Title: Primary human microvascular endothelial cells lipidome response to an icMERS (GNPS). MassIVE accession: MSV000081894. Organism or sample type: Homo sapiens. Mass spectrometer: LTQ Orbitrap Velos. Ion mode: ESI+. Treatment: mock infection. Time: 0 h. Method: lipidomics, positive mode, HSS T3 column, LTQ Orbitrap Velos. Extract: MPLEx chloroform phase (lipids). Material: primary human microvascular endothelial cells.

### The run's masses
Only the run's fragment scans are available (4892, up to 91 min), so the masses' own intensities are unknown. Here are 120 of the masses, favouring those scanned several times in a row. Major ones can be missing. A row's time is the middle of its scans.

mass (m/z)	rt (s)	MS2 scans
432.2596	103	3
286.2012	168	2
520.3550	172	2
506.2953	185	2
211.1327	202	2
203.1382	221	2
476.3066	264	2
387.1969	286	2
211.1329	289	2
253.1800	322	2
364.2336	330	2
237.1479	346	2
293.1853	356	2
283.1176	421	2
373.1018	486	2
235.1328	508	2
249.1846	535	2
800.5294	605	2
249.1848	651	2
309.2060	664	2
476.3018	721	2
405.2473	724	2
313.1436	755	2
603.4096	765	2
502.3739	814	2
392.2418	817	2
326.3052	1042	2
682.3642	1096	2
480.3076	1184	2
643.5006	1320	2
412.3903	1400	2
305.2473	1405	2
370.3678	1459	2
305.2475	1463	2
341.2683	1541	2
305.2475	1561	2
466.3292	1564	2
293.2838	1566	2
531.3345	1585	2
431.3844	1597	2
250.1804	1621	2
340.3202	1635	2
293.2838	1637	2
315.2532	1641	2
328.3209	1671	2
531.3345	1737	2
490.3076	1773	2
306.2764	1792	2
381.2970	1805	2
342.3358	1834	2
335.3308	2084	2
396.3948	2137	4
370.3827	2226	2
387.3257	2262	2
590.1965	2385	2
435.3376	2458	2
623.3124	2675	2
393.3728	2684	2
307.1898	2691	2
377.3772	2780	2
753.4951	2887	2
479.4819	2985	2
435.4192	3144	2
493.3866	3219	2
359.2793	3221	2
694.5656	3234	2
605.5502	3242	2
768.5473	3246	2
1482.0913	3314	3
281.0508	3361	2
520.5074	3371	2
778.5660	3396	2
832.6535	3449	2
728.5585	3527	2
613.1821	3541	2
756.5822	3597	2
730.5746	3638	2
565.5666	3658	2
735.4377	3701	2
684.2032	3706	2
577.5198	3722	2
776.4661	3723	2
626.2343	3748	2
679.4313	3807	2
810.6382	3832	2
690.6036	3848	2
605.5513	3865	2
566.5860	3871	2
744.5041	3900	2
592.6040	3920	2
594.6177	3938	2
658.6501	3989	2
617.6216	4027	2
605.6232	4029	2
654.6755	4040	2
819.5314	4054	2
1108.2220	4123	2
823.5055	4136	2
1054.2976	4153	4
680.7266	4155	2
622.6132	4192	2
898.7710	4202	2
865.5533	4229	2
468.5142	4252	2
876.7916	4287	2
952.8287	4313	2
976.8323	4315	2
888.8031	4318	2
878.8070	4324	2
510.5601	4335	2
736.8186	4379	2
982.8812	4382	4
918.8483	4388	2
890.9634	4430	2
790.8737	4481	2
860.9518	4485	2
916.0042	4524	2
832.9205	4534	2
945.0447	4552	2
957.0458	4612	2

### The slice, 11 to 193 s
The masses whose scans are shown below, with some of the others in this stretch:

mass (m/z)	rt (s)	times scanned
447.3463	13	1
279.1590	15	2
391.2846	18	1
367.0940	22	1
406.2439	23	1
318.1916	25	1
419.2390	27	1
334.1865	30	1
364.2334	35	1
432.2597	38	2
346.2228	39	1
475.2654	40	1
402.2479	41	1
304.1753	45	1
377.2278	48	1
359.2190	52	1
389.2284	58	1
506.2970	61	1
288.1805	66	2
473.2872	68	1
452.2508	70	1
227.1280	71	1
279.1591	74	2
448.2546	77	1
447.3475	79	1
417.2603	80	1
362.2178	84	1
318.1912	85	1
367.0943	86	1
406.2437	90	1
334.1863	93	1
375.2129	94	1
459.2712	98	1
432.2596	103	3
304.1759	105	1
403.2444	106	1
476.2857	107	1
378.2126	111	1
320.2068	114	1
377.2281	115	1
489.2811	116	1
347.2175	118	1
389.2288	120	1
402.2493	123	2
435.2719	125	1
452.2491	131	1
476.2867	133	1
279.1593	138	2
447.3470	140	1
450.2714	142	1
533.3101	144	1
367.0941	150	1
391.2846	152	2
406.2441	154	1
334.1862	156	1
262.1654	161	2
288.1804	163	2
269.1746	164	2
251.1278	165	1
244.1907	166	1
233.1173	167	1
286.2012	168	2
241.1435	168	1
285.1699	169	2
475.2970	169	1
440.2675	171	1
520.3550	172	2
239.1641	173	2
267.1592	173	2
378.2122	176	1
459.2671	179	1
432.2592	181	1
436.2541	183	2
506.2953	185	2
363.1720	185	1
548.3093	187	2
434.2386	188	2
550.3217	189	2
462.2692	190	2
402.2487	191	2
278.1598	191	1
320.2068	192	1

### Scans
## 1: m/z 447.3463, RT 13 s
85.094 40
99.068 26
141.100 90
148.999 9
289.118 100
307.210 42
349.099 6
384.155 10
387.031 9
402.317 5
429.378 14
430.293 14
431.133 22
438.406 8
Ion formula probably C28H47O4+. A better scan would help confirm this. Some main peaks are unassigned, so the spectrum may be mixed.

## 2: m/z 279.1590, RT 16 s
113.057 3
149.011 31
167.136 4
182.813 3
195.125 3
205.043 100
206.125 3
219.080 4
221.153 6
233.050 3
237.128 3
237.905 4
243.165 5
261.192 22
The ion is C16H23O4+. A better scan would help confirm this. Some main peaks are unassigned, so the spectrum may be mixed.

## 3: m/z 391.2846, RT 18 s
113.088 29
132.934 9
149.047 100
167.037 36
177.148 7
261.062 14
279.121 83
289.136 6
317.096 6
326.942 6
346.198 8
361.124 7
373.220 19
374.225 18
Ion formula probably C24H39O4+. A better scan would help confirm this. Some main peaks are unassigned, so the spectrum may be mixed.

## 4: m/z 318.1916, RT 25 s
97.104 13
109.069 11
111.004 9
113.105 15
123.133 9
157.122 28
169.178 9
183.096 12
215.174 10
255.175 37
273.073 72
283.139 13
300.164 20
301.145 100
Fragments with one fitting formula: 157.122 C9H17O2+.

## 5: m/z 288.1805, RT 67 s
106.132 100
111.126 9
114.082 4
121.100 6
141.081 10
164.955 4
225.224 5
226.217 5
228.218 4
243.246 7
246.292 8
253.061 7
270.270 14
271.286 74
Ion formula probably C14H26NO5+. A better scan would help confirm this. Some main peaks are unassigned, so the spectrum may be mixed.

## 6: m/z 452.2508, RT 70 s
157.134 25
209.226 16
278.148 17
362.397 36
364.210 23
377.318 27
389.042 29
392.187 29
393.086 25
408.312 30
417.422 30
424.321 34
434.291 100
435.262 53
Fragments with one fitting formula: 157.134 C8H17N2O+.

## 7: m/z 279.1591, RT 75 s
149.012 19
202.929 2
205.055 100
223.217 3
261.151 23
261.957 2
Ion formula probably C16H23O4+. A better scan would help confirm this. Some main peaks are unassigned, so the spectrum may be mixed.

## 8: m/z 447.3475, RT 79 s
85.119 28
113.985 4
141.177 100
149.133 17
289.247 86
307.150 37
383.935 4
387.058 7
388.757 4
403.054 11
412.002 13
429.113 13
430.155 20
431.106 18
Ion formula probably C28H47O4+. A better scan would help confirm this. Some main peaks are unassigned, so the spectrum may be mixed.

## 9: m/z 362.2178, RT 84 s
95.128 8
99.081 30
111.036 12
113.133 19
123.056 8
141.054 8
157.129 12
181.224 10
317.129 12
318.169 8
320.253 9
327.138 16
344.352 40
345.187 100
Fragments with one fitting formula: 113.133 C8H17+, 99.081 C6H11O+.

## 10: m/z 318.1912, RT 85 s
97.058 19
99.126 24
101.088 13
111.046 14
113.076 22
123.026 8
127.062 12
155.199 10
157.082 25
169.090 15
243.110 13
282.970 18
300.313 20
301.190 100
Ion formula probably C15H28NO6+. A better scan would help confirm this.

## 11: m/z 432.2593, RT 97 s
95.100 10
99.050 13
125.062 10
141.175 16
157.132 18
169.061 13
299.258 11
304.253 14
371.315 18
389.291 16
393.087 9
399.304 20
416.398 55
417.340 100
Fragments with one fitting formula: 169.061 C7H9N2O3+.

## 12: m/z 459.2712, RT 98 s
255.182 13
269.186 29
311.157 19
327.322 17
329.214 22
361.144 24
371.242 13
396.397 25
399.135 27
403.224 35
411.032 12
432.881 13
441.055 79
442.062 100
Ion formula probably C25H40NaO6+. Some main peaks are unassigned, so the spectrum may be mixed.

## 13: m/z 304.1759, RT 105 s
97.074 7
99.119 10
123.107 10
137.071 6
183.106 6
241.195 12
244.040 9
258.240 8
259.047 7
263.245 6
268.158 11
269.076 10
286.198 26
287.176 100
Ion formula probably C14H26NO6+. This spectrum alone may not be enough to confirm it. Some main peaks are unassigned, so the spectrum may be mixed.

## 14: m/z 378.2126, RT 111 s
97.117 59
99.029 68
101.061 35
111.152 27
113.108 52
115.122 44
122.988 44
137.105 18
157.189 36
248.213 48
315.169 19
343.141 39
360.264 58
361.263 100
Fragments with one fitting formula: 113.108 C6H13N2+.

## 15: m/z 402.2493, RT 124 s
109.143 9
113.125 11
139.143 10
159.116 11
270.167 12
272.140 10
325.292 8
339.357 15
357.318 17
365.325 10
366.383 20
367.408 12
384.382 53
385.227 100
No annotation.

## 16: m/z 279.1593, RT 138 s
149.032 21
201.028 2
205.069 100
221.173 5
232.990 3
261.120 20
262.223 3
The ion is C16H23O4+. A better scan would help confirm this. Some main peaks are unassigned, so the spectrum may be mixed.

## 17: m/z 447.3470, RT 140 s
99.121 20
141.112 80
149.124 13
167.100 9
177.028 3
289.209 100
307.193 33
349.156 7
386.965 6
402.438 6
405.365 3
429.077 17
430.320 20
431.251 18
Ion formula probably C28H47O4+. A better scan would help confirm this. Some main peaks are unassigned, so the spectrum may be mixed.

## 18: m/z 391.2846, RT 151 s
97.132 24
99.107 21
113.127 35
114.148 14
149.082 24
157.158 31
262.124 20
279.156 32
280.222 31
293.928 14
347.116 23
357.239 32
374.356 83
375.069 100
Ion formula probably C24H39O4+. Some main peaks are unassigned, so the spectrum may be mixed.

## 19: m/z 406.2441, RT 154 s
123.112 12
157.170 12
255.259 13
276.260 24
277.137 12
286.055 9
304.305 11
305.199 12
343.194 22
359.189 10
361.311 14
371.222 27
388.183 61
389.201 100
Fragments with one fitting formula: 157.170 C9H21N2+.

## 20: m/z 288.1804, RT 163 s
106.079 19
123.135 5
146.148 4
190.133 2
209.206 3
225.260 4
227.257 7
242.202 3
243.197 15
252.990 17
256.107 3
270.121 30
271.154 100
Ion formula probably C14H26NO5+.
Peak formulas, by exact mass: 271.154: C14H23O5+

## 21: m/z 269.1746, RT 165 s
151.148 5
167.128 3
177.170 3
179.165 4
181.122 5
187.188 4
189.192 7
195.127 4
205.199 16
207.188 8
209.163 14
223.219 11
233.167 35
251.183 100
The ion is C15H25O4+. A better scan would help confirm this. Some main peaks are unassigned, so the spectrum may be mixed.

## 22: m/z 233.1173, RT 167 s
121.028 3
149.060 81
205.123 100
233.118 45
Tentatively 5-(4-ethoxyphenyl)-3-methyl-5-oxopentanoic acid, CCOc1ccc(C(=O)CC(C)CC(=O)O)cc1 or a related isomer (C14H18O4, [M+H-H2O]+). Likely class: Organooxygen compounds.
Peak formulas, by exact mass: 149.060: C9H9O2+; 205.123: C13H17O2+; 233.118: C14H17O3+ precursor
Possible structures for C14H18O4 [M+H-H2O]+ (probability): 5-(4-ethoxyphenyl)-3-methyl-5-oxopentanoic acid, CCOc1ccc(C(=O)CC(C)CC(=O)O)cc1 0.30; not listed 0.70

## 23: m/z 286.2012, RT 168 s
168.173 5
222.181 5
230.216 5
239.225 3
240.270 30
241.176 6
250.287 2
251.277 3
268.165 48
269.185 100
Ion formula probably C15H28NO4+. A better scan would help confirm this. Some main peaks are unassigned, so the spectrum may be mixed.

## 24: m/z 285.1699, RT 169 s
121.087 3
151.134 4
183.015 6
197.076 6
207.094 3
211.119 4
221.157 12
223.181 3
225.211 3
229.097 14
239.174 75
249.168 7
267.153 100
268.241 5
The ion is C15H25O5+. A better scan would help confirm this. Some main peaks are unassigned, so the spectrum may be mixed.

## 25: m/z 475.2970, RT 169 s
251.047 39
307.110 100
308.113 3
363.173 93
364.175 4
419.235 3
Tentatively bis(2,4-ditert-butylphenyl) hydrogen phosphate, CC(C)(C)c1ccc(OP(=O)(O)Oc2ccc(C(C)(C)C)cc2C(C)(C)C)c(C(C)(C)C)c1 (C28H43O4P, [M+H]+). Likely class: Organic phosphoric acids and derivatives.
Peak formulas, by exact mass: 251.047: C12H12O4P+; 307.110: C16H20O4P+; 363.173: C20H28O4P+
Possible structures for C28H43O4P [M+H]+ (probability): bis(2,4-ditert-butylphenyl) hydrogen phosphate, CC(C)(C)c1ccc(OP(=O)(O)Oc2ccc(C(C)(C)C)cc2C(C)(C)C)c(C(C)(C)C)c1 0.59; not listed 0.41

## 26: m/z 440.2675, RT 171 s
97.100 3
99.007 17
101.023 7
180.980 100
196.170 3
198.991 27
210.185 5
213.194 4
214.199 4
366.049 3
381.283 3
[M+NH4]+ of C20H38O7S; probably Docusate, CCCCC(CC)COC(=O)CC(C(=O)OCC(CC)CCCC)S(=O)(=O)O or a near isomer. Likely class: Fatty Acyls.
Peak formulas, by exact mass: 99.007: C4H3O3+; 101.023: C4H5O3+; 180.980: C4H5O6S+; 198.991: C4H7O7S+; 210.185: C13H24NO+
Possible structures for C20H38O7S [M+NH4]+ (probability): Docusate, CCCCC(CC)COC(=O)CC(C(=O)OCC(CC)CCCC)S(=O)(=O)O 0.41; 1,4-dioctoxy-1,4-dioxobutane-2-sulfonic acid, CCCCCCCCOC(=O)CC(C(=O)OCCCCCCCC)S(=O)(=O)O 0.08; CCCC(C)C(CC)OC(=O)CC(C(=O)OC(CC)C(C)CCC)S(=O)(=O)O 0.06; 1,4-di(octan-2-yloxy)-1,4-dioxobutane-2-sulfonic acid, CCCCCCC(C)OC(=O)CC(C(=O)OC(C)CCCCCC)S(=O)(=O)O 0.05; 1,4-di(octan-3-yloxy)-1,4-dioxobutane-2-sulfonic acid, CCCCCC(CC)OC(=O)CC(C(=O)OC(CC)CCCCC)S(=O)(=O)O 0.04; not listed 0.36

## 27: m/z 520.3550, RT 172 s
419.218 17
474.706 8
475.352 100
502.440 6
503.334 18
Ion formula probably C30H51NO4P+. A better scan would help confirm this. Some main peaks are unassigned, so the spectrum may be mixed.

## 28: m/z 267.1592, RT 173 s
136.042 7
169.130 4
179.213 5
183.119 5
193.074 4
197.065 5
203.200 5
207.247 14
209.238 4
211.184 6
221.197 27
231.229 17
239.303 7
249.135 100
The ion is C15H23O4+. A better scan would help confirm this. Some main peaks are unassigned, so the spectrum may be mixed.

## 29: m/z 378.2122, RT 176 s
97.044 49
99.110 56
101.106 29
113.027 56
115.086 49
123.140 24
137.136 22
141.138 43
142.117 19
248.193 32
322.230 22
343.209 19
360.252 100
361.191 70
Fragments with one fitting formula: 115.086 C5H11N2O+.

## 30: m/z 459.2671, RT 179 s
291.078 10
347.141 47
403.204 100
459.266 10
Ion formula probably C27H40O4P+.
Peak formulas, by exact mass: 291.078: C15H16O4P+; 347.141: C19H24O4P+; 403.204: C23H32O4P+; 459.266: C27H40O4P+ precursor

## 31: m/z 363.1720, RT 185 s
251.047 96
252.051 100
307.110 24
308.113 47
Ion C20H28O4P+, likely [M+H]+ of C20H27O4P; structure open. Some main peaks are unassigned, so the spectrum may be mixed.

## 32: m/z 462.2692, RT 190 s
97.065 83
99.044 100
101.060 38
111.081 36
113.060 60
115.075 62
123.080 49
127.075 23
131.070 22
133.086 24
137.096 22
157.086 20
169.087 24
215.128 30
Ranked ion formulas (unconfirmed): C22H40NO9+ 0.78; C26H40NO4S+ 0.11. If right, neutral C22H36O9, [M+NH4]+. Under C22H40NO9+: assigned ions: 215.128 C11H19O4+, 169.087 C9H13O3+, 157.086 C8H13O3+, 137.096 C9H13O+, 133.086 C6H13O3+, 131.070 C6H11O3+, 127.075 C7H11O2+, 123.080 C8H11O+, 115.075 C6H11O2+, 113.060 C6H9O2+, 111.081 C7H11O+, 101.060 C5H9O2+, 99.044 C5H7O2+, 97.065 C6H9O+.

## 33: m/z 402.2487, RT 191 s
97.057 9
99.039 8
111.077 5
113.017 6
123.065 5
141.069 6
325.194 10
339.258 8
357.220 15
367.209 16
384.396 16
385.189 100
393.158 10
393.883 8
Ion formula probably C20H36NO7+. A better scan would help confirm this. Some main peaks are unassigned, so the spectrum may be mixed.

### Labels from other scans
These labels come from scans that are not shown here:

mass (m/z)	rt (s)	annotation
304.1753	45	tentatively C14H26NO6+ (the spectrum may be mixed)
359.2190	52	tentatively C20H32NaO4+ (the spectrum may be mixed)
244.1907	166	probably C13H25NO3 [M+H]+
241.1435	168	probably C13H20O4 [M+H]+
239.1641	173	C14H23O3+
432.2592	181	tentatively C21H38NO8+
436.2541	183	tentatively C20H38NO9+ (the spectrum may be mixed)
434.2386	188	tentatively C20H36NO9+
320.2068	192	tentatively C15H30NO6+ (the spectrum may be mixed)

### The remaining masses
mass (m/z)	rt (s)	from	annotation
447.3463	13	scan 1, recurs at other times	tentatively C28H47O4+ (the spectrum may be mixed) (perhaps background, or a peak's tail)
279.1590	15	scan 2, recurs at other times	probably C16H23O4+ (the spectrum may be mixed) (perhaps background, or a peak's tail)
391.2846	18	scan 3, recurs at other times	tentatively C24H39O4+ (the spectrum may be mixed) (perhaps background, or a peak's tail)
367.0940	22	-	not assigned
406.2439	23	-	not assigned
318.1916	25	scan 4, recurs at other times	not assigned (perhaps background, or a peak's tail)
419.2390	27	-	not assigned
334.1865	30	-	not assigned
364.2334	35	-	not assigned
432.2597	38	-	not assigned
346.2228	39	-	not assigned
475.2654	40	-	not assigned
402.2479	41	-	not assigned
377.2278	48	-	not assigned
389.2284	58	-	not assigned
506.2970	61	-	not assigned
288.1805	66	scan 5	tentatively C14H26NO5+ (the spectrum may be mixed)
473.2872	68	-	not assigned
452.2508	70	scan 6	not assigned
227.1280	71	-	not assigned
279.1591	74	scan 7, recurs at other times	tentatively C16H23O4+ (the spectrum may be mixed) (perhaps background, or a peak's tail)
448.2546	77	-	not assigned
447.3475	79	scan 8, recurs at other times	tentatively C28H47O4+ (the spectrum may be mixed) (perhaps background, or a peak's tail)
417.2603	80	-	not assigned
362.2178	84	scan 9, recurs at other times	not assigned (perhaps background, or a peak's tail)
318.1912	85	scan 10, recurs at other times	tentatively C15H28NO6+ (perhaps background, or a peak's tail)
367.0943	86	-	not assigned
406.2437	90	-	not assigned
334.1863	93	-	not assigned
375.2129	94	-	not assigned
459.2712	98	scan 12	tentatively C25H40NaO6+ (the spectrum may be mixed)
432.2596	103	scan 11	not assigned
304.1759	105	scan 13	tentatively C14H26NO6+ (the spectrum may be mixed)
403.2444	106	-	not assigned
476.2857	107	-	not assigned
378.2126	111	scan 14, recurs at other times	not assigned (perhaps background, or a peak's tail)
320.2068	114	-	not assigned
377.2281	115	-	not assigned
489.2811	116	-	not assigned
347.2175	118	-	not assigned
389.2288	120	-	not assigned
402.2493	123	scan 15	not assigned
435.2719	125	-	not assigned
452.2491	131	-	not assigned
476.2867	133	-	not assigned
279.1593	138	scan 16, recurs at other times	probably C16H23O4+ (the spectrum may be mixed) (perhaps background, or a peak's tail)
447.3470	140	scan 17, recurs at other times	tentatively C28H47O4+ (the spectrum may be mixed) (perhaps background, or a peak's tail)
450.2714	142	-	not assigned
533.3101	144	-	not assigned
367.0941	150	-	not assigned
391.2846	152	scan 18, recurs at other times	tentatively C24H39O4+ (the spectrum may be mixed) (perhaps background, or a peak's tail)
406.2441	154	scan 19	not assigned
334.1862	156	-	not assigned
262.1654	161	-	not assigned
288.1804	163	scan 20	tentatively C14H26NO5+
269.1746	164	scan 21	probably C15H25O4+ (the spectrum may be mixed)
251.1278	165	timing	probably [M+H]+ of the molecule that gives 233.1173 (C14H18O4)
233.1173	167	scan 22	tentatively 5-(4-ethoxyphenyl)-3-methyl-5-oxopentanoic acid or an isomer, C14H18O4 [M+H-H2O]+
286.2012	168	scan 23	tentatively C15H28NO4+ (the spectrum may be mixed)
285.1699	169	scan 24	probably C15H25O5+ (the spectrum may be mixed)
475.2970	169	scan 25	tentatively bis(2,4-ditert-butylphenyl) hydrogen phosphate, C28H43O4P [M+H]+, usually a lab contaminant
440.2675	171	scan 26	likely Docusate or an isomer, C20H38O7S [M+NH4]+, usually a lab contaminant
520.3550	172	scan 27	tentatively C30H51NO4P+ (the spectrum may be mixed)
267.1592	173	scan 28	probably C15H23O4+ (the spectrum may be mixed)
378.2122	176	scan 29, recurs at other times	not assigned (perhaps background, or a peak's tail)
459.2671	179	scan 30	tentatively C27H40O4P+
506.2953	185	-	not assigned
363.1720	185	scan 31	probably C20H27O4P [M+H]+ (the spectrum may be mixed)
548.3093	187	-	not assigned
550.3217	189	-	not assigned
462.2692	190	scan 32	not assigned
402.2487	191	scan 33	tentatively C20H36NO7+ (the spectrum may be mixed)
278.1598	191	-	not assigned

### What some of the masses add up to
- At 167 s, 2 masses probably come from one molecule, tentatively 5-(4-ethoxyphenyl)-3-methyl-5-oxopentanoic acid or an isomer (C14H18O4): 233.1173 [M+H-H2O]+ and 251.1278 [M+H]+.